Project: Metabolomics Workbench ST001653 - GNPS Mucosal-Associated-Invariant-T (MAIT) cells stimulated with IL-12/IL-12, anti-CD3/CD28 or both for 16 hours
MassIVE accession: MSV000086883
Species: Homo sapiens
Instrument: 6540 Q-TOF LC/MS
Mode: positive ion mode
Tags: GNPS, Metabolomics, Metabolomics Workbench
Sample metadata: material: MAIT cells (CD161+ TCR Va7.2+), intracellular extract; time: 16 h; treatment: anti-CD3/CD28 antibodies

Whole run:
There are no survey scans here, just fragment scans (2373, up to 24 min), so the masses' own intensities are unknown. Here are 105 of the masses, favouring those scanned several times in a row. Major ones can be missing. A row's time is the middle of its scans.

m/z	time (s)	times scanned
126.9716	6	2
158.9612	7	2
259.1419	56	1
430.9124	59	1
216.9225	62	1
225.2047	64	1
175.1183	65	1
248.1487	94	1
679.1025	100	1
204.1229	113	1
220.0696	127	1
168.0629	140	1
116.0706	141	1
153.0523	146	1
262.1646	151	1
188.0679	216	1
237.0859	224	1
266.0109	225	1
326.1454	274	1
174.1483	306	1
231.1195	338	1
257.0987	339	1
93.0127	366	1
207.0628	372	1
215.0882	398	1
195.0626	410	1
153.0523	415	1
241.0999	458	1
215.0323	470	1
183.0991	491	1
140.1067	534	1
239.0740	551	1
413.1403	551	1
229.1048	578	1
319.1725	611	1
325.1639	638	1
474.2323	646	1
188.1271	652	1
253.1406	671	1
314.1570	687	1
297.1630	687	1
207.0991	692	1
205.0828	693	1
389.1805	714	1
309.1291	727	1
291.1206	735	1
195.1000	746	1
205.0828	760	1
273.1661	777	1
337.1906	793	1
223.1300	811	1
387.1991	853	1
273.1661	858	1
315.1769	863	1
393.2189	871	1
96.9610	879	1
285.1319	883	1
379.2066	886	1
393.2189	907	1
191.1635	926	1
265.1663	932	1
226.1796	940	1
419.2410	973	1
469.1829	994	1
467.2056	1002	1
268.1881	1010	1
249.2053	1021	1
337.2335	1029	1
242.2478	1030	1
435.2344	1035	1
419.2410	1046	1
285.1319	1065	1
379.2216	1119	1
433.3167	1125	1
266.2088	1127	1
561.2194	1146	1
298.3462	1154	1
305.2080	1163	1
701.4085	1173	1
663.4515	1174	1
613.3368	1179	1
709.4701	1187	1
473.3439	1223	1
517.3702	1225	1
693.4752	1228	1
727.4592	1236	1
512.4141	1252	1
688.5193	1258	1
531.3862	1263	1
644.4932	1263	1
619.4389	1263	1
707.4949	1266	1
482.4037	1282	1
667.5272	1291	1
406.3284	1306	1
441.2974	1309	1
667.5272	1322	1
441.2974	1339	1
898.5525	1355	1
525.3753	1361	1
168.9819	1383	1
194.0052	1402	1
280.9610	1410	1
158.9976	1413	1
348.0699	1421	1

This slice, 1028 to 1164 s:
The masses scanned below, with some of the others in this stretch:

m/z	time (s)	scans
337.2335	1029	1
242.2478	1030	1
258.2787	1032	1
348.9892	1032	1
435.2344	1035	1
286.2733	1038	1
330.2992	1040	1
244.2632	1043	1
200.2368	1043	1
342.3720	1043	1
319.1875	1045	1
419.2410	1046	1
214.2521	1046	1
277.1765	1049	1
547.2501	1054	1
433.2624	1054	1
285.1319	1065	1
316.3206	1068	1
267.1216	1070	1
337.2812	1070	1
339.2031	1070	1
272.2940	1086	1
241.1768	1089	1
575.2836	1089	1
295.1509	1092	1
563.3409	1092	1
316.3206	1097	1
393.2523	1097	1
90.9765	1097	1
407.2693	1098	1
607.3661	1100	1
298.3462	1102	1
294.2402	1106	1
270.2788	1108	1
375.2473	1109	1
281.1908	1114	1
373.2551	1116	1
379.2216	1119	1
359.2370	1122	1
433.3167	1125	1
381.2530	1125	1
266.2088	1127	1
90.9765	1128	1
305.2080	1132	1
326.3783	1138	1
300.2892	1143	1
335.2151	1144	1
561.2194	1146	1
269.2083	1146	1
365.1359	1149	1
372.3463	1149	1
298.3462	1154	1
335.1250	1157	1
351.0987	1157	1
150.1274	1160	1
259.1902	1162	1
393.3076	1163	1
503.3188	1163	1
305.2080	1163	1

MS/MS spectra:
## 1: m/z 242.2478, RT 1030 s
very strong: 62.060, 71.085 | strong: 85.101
Composition C15H32NO+; not identified further.
Chance of each structure for C15H31NO [M+H]+: 2-(tridec-1-enylamino)ethanol, CCCCCCCCCCCC=CNCCO: 0.13; none of these: 0.87
Assigned peaks: 62.060: C2H8NO+; 71.085: C5H11+; 85.101: C6H13+

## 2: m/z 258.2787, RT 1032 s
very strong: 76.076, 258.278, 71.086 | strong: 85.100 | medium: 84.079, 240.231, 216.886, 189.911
Composition C16H36NO+; not identified further.
Assigned peaks: 71.086: C5H11+; 76.076: C3H10NO+; 258.278: C16H36NO+ (precursor)

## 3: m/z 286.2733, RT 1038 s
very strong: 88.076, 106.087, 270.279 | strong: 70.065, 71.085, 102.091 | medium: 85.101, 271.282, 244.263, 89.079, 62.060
Composition C17H36NO2+; not identified further.
Assigned peaks: 71.085: C5H11+; 85.101: C6H13+; 244.263: C15H34NO+ loss of C2H2O

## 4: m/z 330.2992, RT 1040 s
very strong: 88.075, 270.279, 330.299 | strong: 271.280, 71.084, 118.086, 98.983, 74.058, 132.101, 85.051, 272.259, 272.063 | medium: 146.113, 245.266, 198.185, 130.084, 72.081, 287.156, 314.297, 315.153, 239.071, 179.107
Best ion formula, uncertain: C19H40NO3+.
Assigned peaks: 72.081: C4H10N+; 88.075: C4H10NO+; 118.086: C5H12NO2+; 198.185: C12H24NO+; 270.279: C17H36NO+ loss of C2H4O2; 272.259: C16H34NO2+ loss of C3H6O; 330.299: C19H40NO3+ (precursor)

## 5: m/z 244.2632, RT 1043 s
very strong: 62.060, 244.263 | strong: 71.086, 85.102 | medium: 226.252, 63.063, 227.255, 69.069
C15H34NO+; most likely C15H33NO as [M+H]+. No structure assigned.
Chance of each structure for C15H33NO [M+H]+: 2-(tridecan-2-ylamino)ethanol, CCCCCCCCCCCC(C)NCCO: 0.15; none of these: 0.85
Assigned peaks: 62.060: C2H8NO+; 69.069: C5H9+; 71.086: C5H11+; 85.102: C6H13+; 226.252: C15H32N+ loss of H2O; 244.263: C15H34NO+ (precursor)

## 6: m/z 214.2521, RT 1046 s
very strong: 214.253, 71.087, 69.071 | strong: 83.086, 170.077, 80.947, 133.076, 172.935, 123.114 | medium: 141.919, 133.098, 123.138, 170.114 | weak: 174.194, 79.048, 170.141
Best ion formula, uncertain: C14H32N+.

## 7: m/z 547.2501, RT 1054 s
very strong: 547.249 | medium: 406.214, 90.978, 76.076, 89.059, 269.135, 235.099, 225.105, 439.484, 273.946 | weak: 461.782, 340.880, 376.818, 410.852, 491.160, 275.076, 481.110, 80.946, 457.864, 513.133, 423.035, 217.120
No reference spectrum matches. No confident formula. Low-mass fragments fit 89.059 C4H9O2+, 76.076 C3H10NO+. Commonly read as 89.059 (polyethylene glycol unit), though other structures fit.

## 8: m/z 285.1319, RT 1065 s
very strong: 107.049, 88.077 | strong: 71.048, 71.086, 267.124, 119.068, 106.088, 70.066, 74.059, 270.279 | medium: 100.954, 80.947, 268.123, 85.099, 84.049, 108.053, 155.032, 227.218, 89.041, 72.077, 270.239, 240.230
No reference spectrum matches. No confident formula. Low-mass fragments fit 107.049 C7H7O+, 71.086 C5H11+, 70.066 C4H8N+. Commonly read as 70.066 (proline immonium), though other structures fit.

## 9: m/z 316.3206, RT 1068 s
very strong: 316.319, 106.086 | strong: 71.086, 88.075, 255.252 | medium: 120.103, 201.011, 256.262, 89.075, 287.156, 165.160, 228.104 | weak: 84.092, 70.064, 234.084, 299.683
Composition C19H42NO2+; not identified further.
Assigned peaks: 70.064: C4H8N+; 71.086: C5H11+; 88.075: C4H10NO+; 106.086: C4H12NO2+; 256.262: C16H34NO+ loss of C3H8O; 316.319: C19H42NO2+ (precursor)

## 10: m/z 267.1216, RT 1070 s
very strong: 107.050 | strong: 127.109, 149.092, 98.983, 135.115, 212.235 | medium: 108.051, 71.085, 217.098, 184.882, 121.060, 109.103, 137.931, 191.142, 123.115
Best ion formula, uncertain: C14H19O5+. This scan alone may not settle the call.

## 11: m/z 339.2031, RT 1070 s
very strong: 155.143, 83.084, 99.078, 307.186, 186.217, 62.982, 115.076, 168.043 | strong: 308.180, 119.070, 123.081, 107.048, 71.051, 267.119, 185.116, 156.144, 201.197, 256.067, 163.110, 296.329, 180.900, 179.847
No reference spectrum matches. No confident formula. Low-mass fragments fit 123.081 C8H11O+, 119.070 C5H11O3+, 115.076 C6H11O2+.

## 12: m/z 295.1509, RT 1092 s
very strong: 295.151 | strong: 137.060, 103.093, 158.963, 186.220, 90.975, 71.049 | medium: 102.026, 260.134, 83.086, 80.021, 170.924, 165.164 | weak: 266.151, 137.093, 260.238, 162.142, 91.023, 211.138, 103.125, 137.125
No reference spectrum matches. No confident formula. Low-mass fragments fit 165.164 C12H21+, 83.086 C6H11+, 71.049 C4H7O+.

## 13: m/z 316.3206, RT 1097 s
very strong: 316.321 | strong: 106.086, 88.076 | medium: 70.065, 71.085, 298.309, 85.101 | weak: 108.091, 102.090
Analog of 2,2'-(Tetradecylimino)diethanol (CCCCCCCCCCCCCCN(CCO)CCO); mass difference +14.0157, +CH2. Ion C19H42NO2+, neutral C19H41NO2. Likely change: one more CH2 (methylated form or homolog). Treat the relationship as a lead only.
Assigned peaks: 70.065: C4H8N+; 71.085: C5H11+; 85.101: C6H13+; 88.076: C4H10NO+; 106.086: C4H12NO2+; 298.309: C19H40NO+ loss of H2O; 316.321: C19H42NO2+ (precursor)

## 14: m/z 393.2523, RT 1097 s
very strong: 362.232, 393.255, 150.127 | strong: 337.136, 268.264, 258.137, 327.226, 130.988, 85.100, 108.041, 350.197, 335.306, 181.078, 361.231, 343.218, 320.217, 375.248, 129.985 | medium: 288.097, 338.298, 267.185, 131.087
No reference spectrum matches. No confident formula. Low-mass fragments fit 150.127 C10H16N+, 85.100 C6H13+.

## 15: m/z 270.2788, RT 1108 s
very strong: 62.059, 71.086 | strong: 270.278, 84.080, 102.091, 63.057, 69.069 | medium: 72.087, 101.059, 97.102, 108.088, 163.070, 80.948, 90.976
Composition C17H36NO+; not identified further.
Chance of each structure for C17H35NO [M+H]+: N-dodecylpentanamide, CCCCCCCCCCCCNC(=O)CCCC: 0.11; Capsi-amide, CC(=O)NCCCCCCCCCCCCC(C)C: 0.07; none of these: 0.82
Assigned peaks: 62.059: C2H8NO+; 69.069: C5H9+; 71.086: C5H11+; 84.080: C5H10N+; 97.102: C7H13+; 102.091: C5H12NO+; 270.278: C17H36NO+ (precursor)

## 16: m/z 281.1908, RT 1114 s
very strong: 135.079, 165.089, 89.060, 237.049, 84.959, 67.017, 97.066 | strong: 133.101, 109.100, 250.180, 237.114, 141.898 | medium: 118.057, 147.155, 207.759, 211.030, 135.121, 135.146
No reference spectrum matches. No confident formula. Low-mass fragments fit 133.101 C10H13+, 109.100 C8H13+, 89.060 C4H9O2+. Commonly read as 89.060 (polyethylene glycol unit), though other structures fit.

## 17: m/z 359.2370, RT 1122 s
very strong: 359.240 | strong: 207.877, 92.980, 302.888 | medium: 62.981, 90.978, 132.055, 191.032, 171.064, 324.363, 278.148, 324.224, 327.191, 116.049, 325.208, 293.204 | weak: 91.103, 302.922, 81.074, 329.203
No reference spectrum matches. No confident formula. Low-mass fragments fit 132.055 C7H6N3+, 116.049 C8H6N+.

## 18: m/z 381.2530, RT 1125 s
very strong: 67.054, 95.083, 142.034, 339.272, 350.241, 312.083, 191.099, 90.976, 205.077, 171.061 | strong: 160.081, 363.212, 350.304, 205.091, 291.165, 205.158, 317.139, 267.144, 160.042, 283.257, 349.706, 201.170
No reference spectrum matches. No confident formula. Low-mass fragments fit 67.054 C5H7+.

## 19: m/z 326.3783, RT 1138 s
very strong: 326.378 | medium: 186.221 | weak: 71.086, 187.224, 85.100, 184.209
[M]+ of C22H48N: Didecyl-dimethylammonium, CCCCCCCCCC[N+](C)(C)CCCCCCCCCC, or an isomer much like it.
Assigned peaks: 71.086: C5H11+; 85.100: C6H13+; 186.221: C12H28N+; 326.378: C22H48N+ (precursor)

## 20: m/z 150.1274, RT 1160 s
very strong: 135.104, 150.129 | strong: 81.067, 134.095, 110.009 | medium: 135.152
Composition C10H16N+; not identified further.
Assigned peaks: 135.104: C9H13N+•; 150.129: C10H16N+ (precursor)

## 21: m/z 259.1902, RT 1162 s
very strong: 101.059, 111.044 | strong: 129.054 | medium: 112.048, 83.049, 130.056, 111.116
C14H27O4+; most likely C14H26O4 as [M+H]+. No structure assigned. Class: Fatty Acyls.
Chance of each structure for C14H26O4 [M+H]+: Diisobutyl adipate, CC(C)COC(=O)CCCCC(=O)OCC(C)C: 0.25; dibutyladipate, CCCCOC(=O)CCCCC(=O)OCCCC: 0.14; none of these: 0.61
Assigned peaks: 83.049: C5H7O+; 101.059: C5H9O2+; 111.044: C6H7O2+; 129.054: C6H9O3+

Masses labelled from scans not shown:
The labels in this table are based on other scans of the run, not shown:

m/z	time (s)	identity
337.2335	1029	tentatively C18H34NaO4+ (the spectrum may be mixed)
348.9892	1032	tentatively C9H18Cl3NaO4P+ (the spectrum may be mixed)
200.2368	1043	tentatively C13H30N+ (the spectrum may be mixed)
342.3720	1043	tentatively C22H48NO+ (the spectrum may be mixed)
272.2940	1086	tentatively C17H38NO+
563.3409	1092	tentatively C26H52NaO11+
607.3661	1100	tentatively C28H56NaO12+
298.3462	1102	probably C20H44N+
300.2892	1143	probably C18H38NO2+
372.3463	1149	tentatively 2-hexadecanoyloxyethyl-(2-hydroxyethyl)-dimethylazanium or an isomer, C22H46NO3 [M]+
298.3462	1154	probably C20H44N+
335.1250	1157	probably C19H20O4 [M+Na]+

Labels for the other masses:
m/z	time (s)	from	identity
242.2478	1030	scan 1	C15H32NO+
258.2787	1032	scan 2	C16H36NO+
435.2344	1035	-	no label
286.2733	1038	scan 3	C17H36NO2+
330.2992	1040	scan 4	tentatively C19H40NO3+
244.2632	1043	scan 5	probably C15H33NO [M+H]+
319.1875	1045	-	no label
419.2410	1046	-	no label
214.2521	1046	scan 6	tentatively C14H32N+
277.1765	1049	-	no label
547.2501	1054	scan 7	no label
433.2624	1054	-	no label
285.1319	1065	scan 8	no label
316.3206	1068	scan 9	C19H42NO2+
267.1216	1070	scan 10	tentatively C14H19O5+
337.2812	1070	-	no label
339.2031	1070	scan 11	no label
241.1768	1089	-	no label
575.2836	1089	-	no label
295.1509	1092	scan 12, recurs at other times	no label (perhaps background, or a peak's tail)
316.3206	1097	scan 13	C19H42NO2+
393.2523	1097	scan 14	no label
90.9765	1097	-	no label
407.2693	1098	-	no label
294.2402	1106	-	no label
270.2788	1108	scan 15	C17H36NO+
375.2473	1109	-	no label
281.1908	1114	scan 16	no label
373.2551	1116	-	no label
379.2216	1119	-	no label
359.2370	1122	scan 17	no label
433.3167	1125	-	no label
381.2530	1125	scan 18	no label
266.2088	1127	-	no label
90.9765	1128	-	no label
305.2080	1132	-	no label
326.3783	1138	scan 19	Didecyl-dimethylammonium or an isomer, C22H48N [M]+, usually a lab contaminant
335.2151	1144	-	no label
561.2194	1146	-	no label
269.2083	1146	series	likely an ethoxylated polymer, in a series 44.026 Da apart in neutral mass
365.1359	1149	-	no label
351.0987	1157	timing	probably [M+K]+ of the molecule that gives 335.1250 (C19H20O4)
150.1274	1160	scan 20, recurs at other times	C10H16N+ (perhaps background, or a peak's tail)
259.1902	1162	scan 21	probably C14H26O4 [M+H]+
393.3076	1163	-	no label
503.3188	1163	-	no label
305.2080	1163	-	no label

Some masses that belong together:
- At 1157 s, 2 masses probably come from one molecule, C19H20O4: 335.1250 [M+Na]+ and 351.0987 [M+K]+.